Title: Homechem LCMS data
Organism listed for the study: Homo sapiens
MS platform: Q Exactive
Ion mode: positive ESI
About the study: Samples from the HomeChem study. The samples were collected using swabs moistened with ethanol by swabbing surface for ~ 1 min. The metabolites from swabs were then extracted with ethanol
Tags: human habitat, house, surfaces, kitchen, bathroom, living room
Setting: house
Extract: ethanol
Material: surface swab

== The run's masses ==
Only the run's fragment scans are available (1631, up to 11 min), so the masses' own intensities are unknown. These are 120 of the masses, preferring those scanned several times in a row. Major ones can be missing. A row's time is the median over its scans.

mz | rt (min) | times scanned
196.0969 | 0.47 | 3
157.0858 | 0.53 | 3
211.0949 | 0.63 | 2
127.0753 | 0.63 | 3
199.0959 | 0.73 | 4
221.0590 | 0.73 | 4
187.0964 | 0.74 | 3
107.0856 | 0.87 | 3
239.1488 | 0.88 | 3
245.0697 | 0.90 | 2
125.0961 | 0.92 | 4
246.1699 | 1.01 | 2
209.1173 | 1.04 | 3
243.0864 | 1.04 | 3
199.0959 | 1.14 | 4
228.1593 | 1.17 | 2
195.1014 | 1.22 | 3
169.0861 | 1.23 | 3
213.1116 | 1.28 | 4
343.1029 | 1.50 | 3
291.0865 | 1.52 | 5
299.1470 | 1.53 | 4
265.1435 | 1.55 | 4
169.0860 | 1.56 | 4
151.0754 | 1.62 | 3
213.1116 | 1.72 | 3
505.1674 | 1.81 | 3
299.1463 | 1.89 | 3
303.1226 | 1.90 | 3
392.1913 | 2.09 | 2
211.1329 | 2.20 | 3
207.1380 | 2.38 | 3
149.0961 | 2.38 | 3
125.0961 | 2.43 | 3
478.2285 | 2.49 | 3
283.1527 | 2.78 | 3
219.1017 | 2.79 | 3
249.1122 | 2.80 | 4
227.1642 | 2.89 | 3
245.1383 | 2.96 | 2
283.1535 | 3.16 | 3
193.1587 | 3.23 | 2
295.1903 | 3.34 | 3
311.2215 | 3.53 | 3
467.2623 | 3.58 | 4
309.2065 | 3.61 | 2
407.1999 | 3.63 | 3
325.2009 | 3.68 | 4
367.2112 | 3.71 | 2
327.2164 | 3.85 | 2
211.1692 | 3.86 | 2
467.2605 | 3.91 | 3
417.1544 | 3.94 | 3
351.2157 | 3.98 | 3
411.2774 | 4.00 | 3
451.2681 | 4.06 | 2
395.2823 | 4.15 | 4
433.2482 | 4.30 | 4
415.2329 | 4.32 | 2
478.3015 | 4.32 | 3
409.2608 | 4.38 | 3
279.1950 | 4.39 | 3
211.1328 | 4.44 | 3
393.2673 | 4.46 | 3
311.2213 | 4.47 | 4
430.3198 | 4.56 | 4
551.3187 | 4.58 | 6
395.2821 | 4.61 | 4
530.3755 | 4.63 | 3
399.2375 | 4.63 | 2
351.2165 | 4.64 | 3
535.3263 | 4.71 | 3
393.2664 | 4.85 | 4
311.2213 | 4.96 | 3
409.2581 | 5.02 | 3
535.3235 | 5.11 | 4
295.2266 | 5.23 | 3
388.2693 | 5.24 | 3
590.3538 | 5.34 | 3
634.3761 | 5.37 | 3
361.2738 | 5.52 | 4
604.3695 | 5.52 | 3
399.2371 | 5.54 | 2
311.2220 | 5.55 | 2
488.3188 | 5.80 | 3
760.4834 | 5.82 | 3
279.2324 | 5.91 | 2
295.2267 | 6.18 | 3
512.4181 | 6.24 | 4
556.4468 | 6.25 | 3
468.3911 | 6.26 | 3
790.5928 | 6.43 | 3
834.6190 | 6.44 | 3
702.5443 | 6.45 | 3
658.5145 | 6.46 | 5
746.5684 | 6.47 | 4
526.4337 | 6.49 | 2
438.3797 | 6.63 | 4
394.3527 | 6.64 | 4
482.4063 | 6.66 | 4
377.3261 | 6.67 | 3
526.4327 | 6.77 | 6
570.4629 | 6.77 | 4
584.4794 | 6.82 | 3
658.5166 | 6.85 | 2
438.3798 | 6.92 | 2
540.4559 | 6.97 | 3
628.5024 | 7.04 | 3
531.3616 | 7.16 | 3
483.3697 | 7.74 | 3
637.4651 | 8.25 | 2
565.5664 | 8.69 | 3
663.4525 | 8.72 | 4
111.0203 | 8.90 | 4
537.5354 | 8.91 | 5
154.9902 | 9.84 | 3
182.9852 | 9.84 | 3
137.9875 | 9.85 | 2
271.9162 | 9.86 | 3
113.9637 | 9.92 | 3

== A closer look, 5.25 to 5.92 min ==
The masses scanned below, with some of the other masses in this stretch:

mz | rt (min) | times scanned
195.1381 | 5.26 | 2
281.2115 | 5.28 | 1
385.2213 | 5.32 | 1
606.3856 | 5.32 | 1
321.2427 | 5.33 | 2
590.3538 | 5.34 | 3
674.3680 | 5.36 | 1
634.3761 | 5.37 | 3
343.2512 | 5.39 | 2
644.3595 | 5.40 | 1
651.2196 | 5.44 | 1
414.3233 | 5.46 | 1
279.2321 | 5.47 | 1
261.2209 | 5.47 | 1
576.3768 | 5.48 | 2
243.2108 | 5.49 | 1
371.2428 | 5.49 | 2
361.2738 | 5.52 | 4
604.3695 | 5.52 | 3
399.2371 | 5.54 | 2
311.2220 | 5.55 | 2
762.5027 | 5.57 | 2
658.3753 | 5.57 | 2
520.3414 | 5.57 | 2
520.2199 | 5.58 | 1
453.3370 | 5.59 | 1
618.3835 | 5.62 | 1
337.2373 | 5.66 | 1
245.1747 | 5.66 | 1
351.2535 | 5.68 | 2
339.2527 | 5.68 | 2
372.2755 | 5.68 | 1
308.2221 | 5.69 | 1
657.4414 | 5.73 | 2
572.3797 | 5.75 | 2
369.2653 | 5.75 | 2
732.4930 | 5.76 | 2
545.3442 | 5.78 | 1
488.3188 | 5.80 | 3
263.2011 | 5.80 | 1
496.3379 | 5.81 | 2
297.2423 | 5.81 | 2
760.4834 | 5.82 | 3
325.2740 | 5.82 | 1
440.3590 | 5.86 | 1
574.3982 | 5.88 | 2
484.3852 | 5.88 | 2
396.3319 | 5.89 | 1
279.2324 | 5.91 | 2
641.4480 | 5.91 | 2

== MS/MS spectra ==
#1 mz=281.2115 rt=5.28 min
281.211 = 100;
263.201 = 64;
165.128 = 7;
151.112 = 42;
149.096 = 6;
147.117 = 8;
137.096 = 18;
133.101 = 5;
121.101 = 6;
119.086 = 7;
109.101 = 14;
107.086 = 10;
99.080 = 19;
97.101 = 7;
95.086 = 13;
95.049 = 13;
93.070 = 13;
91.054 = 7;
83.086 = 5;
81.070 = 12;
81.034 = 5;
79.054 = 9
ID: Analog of FA 18:2;O; mass difference -16.0313, -CH4. Likely C17H28O3, observed as [M+H]+. The formula is firmer than the structure.
Peaks: 79.054: C6H7+; 81.070: C6H9+; 83.086: C6H11+; 91.054: C7H7+; 93.070: C7H9+; 95.049: C6H7O+; 95.086: C7H11+; 97.101: C7H13+; 99.080: C6H11O+; 107.086: C8H11+; 109.101: C8H13+; 119.086: C9H11+; 137.096: C9H13O+; 147.117: C11H15+; 149.096: C10H13O+; 151.112: C10H15O+; 165.128: C11H17O+; 263.201: C17H27O2+ (loss of H2O); 281.211: precursor

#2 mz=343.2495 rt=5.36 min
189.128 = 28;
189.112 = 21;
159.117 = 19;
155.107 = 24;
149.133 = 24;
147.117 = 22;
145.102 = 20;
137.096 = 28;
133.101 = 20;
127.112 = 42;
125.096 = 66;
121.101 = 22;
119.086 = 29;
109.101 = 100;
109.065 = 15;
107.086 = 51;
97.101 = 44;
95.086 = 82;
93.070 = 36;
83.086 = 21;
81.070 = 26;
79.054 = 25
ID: Composition C19H35O5+; not identified further. This ion alone may not settle the call.
Peaks: 79.054: C6H7+; 81.070: C6H9+; 83.086: C6H11+; 93.070: C7H9+; 95.086: C7H11+; 97.101: C7H13+; 107.086: C8H11+; 109.065: C7H9O+; 109.101: C8H13+; 119.086: C9H11+; 127.112: C8H15O+; 137.096: C9H13O+; 145.102: C11H13+; 147.117: C11H15+; 149.133: C11H17+; 155.107: C9H15O2+; 159.117: C12H15+; 189.112: C9H17O4+

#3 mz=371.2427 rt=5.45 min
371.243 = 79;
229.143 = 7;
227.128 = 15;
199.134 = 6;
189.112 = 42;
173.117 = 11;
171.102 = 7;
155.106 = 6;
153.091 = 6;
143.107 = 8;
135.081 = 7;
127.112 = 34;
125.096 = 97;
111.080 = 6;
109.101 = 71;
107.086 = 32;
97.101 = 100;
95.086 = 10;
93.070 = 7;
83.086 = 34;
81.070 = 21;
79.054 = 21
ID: Best ion formula, uncertain: C20H35O6+.
Peaks: 79.054: C6H7+; 81.070: C6H9+; 83.086: C6H11+; 93.070: C7H9+; 95.086: C7H11+; 97.101: C7H13+; 107.086: C8H11+; 109.101: C8H13+; 111.080: C7H11O+; 127.112: C8H15O+; 143.107: C8H15O2+; 153.091: C9H13O2+; 155.106: C9H15O2+; 171.102: C9H15O3+; 173.117: C9H17O3+; 189.112: C9H17O4+; 199.134: C11H19O3+; 227.128: C12H19O4+; 229.143: C12H21O4+; 371.243: precursor

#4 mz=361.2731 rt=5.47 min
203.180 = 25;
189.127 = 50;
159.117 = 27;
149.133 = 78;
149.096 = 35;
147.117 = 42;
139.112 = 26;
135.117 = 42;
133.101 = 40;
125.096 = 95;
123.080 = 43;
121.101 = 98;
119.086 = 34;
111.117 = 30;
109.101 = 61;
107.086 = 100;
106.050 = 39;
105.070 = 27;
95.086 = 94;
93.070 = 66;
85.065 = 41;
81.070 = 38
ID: Composition C23H37O3+; not identified further.
Peaks: 81.070: C6H9+; 85.065: C5H9O+; 93.070: C7H9+; 95.086: C7H11+; 105.070: C8H9+; 107.086: C8H11+; 109.101: C8H13+; 111.117: C8H15+; 119.086: C9H11+; 135.117: C10H15+; 139.112: C9H15O+; 147.117: C11H15+; 149.096: C10H13O+; 149.133: C11H17+; 159.117: C12H15+; 189.127: C13H17O+; 203.180: C15H23+

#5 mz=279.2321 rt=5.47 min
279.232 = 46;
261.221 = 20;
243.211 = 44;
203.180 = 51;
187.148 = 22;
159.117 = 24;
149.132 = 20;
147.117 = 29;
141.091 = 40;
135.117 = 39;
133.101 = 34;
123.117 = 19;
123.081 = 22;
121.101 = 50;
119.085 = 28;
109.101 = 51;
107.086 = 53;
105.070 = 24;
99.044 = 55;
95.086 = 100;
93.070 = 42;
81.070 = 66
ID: Composition C18H31O2+; not identified further.
Peaks: 81.070: C6H9+; 93.070: C7H9+; 95.086: C7H11+; 99.044: C5H7O2+; 105.070: C8H9+; 107.086: C8H11+; 109.101: C8H13+; 119.085: C9H11+; 123.117: C9H15+; 135.117: C10H15+; 141.091: C8H13O2+; 147.117: C11H15+; 149.132: C11H17+; 203.180: C15H23+ (loss of C3H8O2); 243.211: C18H27+ (loss of 2 H2O); 261.221: C18H29O+ (loss of H2O); 279.232: precursor

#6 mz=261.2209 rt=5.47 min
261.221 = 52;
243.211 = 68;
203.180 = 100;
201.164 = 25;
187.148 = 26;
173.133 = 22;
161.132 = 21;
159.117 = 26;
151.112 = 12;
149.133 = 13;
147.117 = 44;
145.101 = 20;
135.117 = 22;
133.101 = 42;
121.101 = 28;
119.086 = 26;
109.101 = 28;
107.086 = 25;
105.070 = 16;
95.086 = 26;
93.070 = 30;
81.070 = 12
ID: Composition C18H29O+; not identified further.
Peaks: 81.070: C6H9+; 93.070: C7H9+; 95.086: C7H11+; 105.070: C8H9+; 107.086: C8H11+; 109.101: C8H13+; 119.086: C9H11+; 135.117: C10H15+; 145.101: C11H13+; 147.117: C11H15+; 149.133: C11H17+; 151.112: C10H15O+; 159.117: C12H15+; 161.132: C12H17+; 173.133: C13H17+ (loss of C5H12O); 187.148: C14H19+ (loss of C4H10O); 201.164: C15H21+ (loss of C3H8O); 203.180: C15H23+ (loss of C3H6O); 243.211: C18H27+ (loss of H2O); 261.221: precursor

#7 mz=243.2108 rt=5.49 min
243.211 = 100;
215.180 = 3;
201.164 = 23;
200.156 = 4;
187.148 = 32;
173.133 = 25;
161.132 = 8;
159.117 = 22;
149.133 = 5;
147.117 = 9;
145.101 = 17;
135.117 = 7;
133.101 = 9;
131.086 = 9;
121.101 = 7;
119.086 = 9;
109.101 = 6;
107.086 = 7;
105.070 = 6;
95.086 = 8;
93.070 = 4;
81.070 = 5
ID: Composition C18H27+; not identified further.
Peaks: 81.070: C6H9+; 93.070: C7H9+; 95.086: C7H11+; 105.070: C8H9+; 107.086: C8H11+; 109.101: C8H13+; 119.086: C9H11+; 131.086: C10H11+; 135.117: C10H15+; 145.101: C11H13+ (loss of C7H14); 147.117: C11H15+ (loss of C7H12); 149.133: C11H17+ (loss of C7H10); 159.117: C12H15+ (loss of C6H12); 161.132: C12H17+ (loss of C6H10); 173.133: C13H17+ (loss of C5H10); 187.148: C14H19+ (loss of C4H8); 200.156: C15H20+•; 201.164: C15H21+ (loss of C3H6); 215.180: C16H23+ (loss of C2H4); 243.211: precursor

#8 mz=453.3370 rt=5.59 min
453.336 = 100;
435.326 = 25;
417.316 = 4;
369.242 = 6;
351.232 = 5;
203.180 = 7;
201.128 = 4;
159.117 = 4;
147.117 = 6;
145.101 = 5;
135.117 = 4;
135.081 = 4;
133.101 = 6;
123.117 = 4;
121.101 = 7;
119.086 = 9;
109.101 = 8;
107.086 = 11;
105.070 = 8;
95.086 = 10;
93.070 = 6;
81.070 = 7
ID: Composition C30H45O3+; not identified further.
Peaks: 81.070: C6H9+; 93.070: C7H9+; 95.086: C7H11+; 105.070: C8H9+; 107.086: C8H11+; 109.101: C8H13+; 119.086: C9H11+; 123.117: C9H15+; 135.117: C10H15+; 145.101: C11H13+; 147.117: C11H15+; 159.117: C12H15+; 201.128: C14H17O+; 203.180: C15H23+; 351.232: C24H31O2+; 369.242: C24H33O3+ (loss of C6H12); 417.316: C30H41O+ (loss of 2 H2O); 435.326: C30H43O2+ (loss of H2O); 453.336: precursor

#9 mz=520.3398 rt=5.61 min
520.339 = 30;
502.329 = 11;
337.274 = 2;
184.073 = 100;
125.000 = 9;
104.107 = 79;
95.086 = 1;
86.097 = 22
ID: lysophosphatidylcholine; LPC 18:2; C26H50NO7P; [M+H]+.
Peaks: 86.097: C5H12N+; 104.107: C5H14NO+; 125.000: C2H6O4P+; 184.073: C5H15NO4P+; 502.329: C26H49NO6P+ (loss of H2O); 520.339: precursor

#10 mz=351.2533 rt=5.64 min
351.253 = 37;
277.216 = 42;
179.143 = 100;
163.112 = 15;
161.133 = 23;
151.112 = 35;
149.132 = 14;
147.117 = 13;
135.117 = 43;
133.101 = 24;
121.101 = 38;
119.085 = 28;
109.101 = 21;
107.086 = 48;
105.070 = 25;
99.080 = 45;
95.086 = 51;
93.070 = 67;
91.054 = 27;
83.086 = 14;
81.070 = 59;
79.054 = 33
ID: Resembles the [M+H]+ spectrum of FA 18:3;O (m/z 295.2268); the precursor differs by +C3H4O. Likely C21H34O4, observed as [M+H]+.
Peaks: 79.054: C6H7+; 81.070: C6H9+; 83.086: C6H11+; 91.054: C7H7+; 93.070: C7H9+; 95.086: C7H11+; 99.080: C6H11O+; 105.070: C8H9+; 107.086: C8H11+; 109.101: C8H13+; 119.085: C9H11+; 135.117: C10H15+; 147.117: C11H15+; 149.132: C11H17+; 151.112: C10H15O+; 161.133: C12H17+; 163.112: C11H15O+; 179.143: C12H19O+; 277.216: C18H29O2+ (loss of C3H6O2); 351.253: precursor

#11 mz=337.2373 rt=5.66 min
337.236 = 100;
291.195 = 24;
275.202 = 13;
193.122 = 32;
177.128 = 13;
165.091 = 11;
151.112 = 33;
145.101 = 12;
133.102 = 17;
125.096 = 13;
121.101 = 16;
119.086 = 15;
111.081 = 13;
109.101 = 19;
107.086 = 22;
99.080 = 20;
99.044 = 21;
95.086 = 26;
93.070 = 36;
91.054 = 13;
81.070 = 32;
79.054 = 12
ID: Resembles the [M+H-H2O]+ spectrum of FA 18:3;O2 (m/z 293.2111); the precursor differs by +C2H4O. Ion formula C20H33O4+. Treat the relationship as a lead only.
Peaks: 79.054: C6H7+; 81.070: C6H9+; 91.054: C7H7+; 93.070: C7H9+; 95.086: C7H11+; 99.044: C5H7O2+; 99.080: C6H11O+; 107.086: C8H11+; 109.101: C8H13+; 111.081: C7H11O+; 119.086: C9H11+; 145.101: C11H13+; 151.112: C10H15O+; 165.091: C10H13O2+; 177.128: C12H17O+; 193.122: C12H17O2+; 337.236: precursor

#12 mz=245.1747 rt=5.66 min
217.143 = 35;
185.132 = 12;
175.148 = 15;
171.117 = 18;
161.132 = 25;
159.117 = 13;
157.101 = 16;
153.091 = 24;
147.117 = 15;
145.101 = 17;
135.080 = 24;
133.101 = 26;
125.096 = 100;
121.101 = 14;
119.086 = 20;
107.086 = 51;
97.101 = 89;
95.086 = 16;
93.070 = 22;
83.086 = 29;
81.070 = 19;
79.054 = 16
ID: Tentative: Diethyl azelate (C13H24O4, [M+H]+), CCOC(=O)CCCCCCCC(=O)OCC, or a close isomer. (Lipids and lipid-like molecules > Fatty Acyls).
Peaks: 81.070: C6H9+; 83.086: C6H11+; 93.070: C7H9+; 95.086: C7H11+; 97.101: C7H13+; 107.086: C8H11+; 217.143: C11H21O4+ (loss of C2H4)

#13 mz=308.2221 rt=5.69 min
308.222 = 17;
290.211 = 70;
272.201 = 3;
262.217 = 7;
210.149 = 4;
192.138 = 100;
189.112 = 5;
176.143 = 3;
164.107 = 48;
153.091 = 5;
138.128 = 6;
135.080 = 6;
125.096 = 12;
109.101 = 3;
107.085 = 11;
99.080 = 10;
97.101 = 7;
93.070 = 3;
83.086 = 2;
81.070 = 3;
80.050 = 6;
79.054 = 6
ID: C18H30NO3+; most likely C18H29NO3 as [M+H]+. No structure assigned.
Peaks: 79.054: C6H7+; 80.050: C5H6N+; 97.101: C7H13+; 99.080: C6H11O+; 107.085: C8H11+; 138.128: C9H16N+; 153.091: C9H13O2+; 164.107: C10H14NO+; 192.138: C12H18NO+; 262.217: C17H28NO+ (loss of CH2O2); 290.211: C18H28NO2+ (loss of H2O); 308.222: precursor

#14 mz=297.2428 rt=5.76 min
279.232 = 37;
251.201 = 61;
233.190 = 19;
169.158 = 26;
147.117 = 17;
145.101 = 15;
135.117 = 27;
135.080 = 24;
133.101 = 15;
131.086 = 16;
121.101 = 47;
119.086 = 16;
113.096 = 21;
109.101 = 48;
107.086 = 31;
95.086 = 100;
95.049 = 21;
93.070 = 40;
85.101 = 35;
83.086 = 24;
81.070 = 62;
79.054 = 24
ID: Composition C18H33O3+; not identified further.
Peaks: 79.054: C6H7+; 81.070: C6H9+; 83.086: C6H11+; 85.101: C6H13+; 93.070: C7H9+; 95.049: C6H7O+; 95.086: C7H11+; 107.086: C8H11+; 109.101: C8H13+; 113.096: C7H13O+; 119.086: C9H11+; 131.086: C10H11+; 135.117: C10H15+; 145.101: C11H13+; 147.117: C11H15+; 169.158: C11H21O+; 233.190: C16H25O+; 251.201: C16H27O2+ (loss of C2H6O); 279.232: C18H31O2+ (loss of H2O)

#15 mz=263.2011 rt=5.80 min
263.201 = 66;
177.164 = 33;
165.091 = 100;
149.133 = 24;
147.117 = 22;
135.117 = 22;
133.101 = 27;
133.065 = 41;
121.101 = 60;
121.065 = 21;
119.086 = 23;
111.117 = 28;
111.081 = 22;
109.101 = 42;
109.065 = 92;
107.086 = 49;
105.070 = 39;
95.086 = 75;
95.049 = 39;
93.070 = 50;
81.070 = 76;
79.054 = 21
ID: Composition C17H27O2+; not identified further.
Peaks: 79.054: C6H7+; 81.070: C6H9+; 93.070: C7H9+; 95.049: C6H7O+; 95.086: C7H11+; 105.070: C8H9+; 107.086: C8H11+; 109.065: C7H9O+; 109.101: C8H13+; 111.081: C7H11O+; 111.117: C8H15+; 119.086: C9H11+; 121.065: C8H9O+; 133.065: C9H9O+; 135.117: C10H15+; 147.117: C11H15+; 149.133: C11H17+; 165.091: C10H13O2+ (loss of C7H14); 177.164: C13H21+ (loss of C4H6O2); 263.201: precursor

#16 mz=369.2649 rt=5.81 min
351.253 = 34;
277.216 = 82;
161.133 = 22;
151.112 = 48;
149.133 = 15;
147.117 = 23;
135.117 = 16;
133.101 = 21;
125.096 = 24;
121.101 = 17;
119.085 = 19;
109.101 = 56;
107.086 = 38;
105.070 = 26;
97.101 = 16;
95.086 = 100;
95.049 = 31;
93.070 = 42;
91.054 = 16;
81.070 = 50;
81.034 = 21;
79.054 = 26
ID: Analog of MG 18:2; mass difference +13.9793, +O -H2. So [M+H]+ of C21H36O5. The link is tentative.
Peaks: 79.054: C6H7+; 81.070: C6H9+; 91.054: C7H7+; 93.070: C7H9+; 95.049: C6H7O+; 95.086: C7H11+; 97.101: C7H13+; 105.070: C8H9+; 107.086: C8H11+; 109.101: C8H13+; 119.085: C9H11+; 135.117: C10H15+; 147.117: C11H15+; 149.133: C11H17+; 151.112: C10H15O+; 161.133: C12H17+; 277.216: C18H29O2+ (loss of C3H8O3); 351.253: C21H35O4+ (loss of H2O)

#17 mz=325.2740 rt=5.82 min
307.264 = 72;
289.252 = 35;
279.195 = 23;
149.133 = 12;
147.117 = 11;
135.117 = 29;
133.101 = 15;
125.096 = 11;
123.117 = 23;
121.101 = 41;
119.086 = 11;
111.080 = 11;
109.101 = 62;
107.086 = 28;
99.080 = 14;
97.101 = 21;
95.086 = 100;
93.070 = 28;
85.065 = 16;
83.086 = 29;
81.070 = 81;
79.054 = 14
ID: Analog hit: FA 20:2 | [M+H]+ | delta +15.9949 | +O. Ion C20H37O3+, neutral C20H36O3. Likely change: an extra oxygen (hydroxylated or oxidized form). Treat the relationship as a lead only.
Peaks: 79.054: C6H7+; 81.070: C6H9+; 83.086: C6H11+; 85.065: C5H9O+; 93.070: C7H9+; 95.086: C7H11+; 97.101: C7H13+; 99.080: C6H11O+; 107.086: C8H11+; 109.101: C8H13+; 111.080: C7H11O+; 119.086: C9H11+; 123.117: C9H15+; 135.117: C10H15+; 147.117: C11H15+; 149.133: C11H17+; 289.252: C20H33O+ (loss of 2 H2O); 307.264: C20H35O2+ (loss of H2O)

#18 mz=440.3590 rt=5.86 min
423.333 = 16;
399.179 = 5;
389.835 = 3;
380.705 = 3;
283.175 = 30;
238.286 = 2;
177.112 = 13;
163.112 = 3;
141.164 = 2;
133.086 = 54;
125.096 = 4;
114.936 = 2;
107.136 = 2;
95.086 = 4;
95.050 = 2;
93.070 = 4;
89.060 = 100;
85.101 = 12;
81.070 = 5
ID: C22H50NO7+; most likely C22H46O7 as [M+NH4]+. No structure assigned. Likely class: Organooxygen compounds.
Peaks: 81.070: C6H9+; 85.101: C6H13+; 89.060: C4H9O2+; 93.070: C7H9+; 177.112: C8H17O4+; 283.175: C12H27O7+; 423.333: C22H47O7+ (loss of NH3)
Structure candidates for C22H46O7 [M+NH4]+, most likely first: 0.45 CCCCCCCCCCOCCOCCOCCOCCOCCOCCO; 0.06 CC(C)CCCCCCCOCCOCCOCCOCCOCCOCCO; 0.49 none of these

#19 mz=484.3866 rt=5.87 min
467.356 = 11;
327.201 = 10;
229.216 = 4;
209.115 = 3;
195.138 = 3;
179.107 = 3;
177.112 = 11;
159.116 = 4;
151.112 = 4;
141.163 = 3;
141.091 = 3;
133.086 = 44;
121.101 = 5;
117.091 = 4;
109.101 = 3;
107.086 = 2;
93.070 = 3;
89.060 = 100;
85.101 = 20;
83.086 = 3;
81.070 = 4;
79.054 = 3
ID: C24H54NO8+; most likely C24H50O8 as [M+NH4]+. No structure assigned. Likely class: Organooxygen compounds.
Peaks: 81.070: C6H9+; 85.101: C6H13+; 89.060: C4H9O2+; 177.112: C8H17O4+; 229.216: C14H29O2+; 327.201: C14H31O8+
Structure candidates for C24H50O8 [M+NH4]+, most likely first: 0.50 CCCCCCCCCCOCCOCCOCCOCCOCCOCCOCCO; 0.50 none of these

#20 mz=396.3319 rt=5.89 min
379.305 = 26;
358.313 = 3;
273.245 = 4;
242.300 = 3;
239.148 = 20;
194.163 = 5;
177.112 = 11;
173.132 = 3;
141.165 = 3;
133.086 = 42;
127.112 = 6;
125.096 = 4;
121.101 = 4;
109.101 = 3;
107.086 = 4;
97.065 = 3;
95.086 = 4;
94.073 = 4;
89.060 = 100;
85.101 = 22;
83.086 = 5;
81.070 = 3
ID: C20H46NO6+; most likely C20H42O6 as [M+NH4]+. No structure assigned. Likely class: Organooxygen compounds.
Peaks: 83.086: C6H11+; 85.101: C6H13+; 89.060: C4H9O2+; 127.112: C8H15O+; 177.112: C8H17O4+; 239.148: C10H23O6+; 379.305: C20H43O6+ (loss of NH3)
Structure candidates for C20H42O6 [M+NH4]+, most likely first: 0.52 2-[2-[2-[2-(2-decoxyethoxy)ethoxy]ethoxy]ethoxy]ethanol, CCCCCCCCCCOCCOCCOCCOCCOCCO; 0.06 CCCCC(C)CCCCOCCOCCOCCOCCOCCO; 0.05 CCCCCCC(C)CCOCCOCCOCCOCCOCCO; 0.04 CC(C)CCCCCCCOCCOCCOCCOCCOCCO; 0.04 CCCCCC(C)CCCOCCOCCOCCOCCOCCO; 0.29 none of these

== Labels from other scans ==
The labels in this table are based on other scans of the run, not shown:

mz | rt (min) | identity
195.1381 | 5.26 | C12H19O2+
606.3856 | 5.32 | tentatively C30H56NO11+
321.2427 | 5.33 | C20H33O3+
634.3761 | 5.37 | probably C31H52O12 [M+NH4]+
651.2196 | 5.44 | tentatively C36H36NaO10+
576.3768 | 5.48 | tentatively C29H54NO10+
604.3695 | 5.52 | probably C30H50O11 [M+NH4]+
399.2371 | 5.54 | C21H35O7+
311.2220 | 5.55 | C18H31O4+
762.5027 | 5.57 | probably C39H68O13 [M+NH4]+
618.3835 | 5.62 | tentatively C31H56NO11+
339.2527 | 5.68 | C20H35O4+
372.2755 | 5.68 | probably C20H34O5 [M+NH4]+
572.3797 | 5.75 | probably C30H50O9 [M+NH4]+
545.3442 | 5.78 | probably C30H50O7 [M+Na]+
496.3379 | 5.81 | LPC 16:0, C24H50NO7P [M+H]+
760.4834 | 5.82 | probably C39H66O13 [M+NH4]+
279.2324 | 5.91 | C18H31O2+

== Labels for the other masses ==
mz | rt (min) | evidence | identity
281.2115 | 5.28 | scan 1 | probably C17H28O3 [M+H]+
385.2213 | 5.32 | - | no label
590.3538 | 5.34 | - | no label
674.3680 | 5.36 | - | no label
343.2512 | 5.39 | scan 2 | probably C19H35O5+
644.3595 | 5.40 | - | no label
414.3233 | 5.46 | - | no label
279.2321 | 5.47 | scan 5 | C18H31O2+
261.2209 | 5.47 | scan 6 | C18H29O+
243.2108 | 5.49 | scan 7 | C18H27+
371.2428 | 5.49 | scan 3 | tentatively C20H35O6+
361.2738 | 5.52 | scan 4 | C23H37O3+
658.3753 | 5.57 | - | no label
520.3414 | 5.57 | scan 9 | LPC 18:2, C26H50NO7P [M+H]+
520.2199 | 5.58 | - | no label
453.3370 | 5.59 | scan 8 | C30H45O3+
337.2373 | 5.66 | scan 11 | C20H33O4+
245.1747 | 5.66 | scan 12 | tentatively Diethyl azelate or an isomer, C13H24O4 [M+H]+, usually a lab contaminant
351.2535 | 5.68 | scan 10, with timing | probably [M+H-H2O]+ of the molecule that gives 369.2653 (C21H36O5)
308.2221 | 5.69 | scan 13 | probably C18H29NO3 [M+H]+
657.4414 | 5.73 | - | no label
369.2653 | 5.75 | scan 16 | probably C21H36O5 [M+H]+
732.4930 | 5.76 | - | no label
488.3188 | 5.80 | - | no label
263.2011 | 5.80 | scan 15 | C17H27O2+
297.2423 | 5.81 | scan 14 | C18H33O3+
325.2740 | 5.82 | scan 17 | probably C20H36O3 [M+H]+
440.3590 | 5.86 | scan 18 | probably C22H46O7 [M+NH4]+
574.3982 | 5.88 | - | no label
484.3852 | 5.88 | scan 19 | probably C24H50O8 [M+NH4]+
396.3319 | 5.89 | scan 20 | probably C20H42O6 [M+NH4]+
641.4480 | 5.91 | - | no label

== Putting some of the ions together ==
- At 5.75 min, 2 masses probably come from one molecule, C21H36O5: 369.2653 [M+H]+ and 351.2535 [M+H-H2O]+.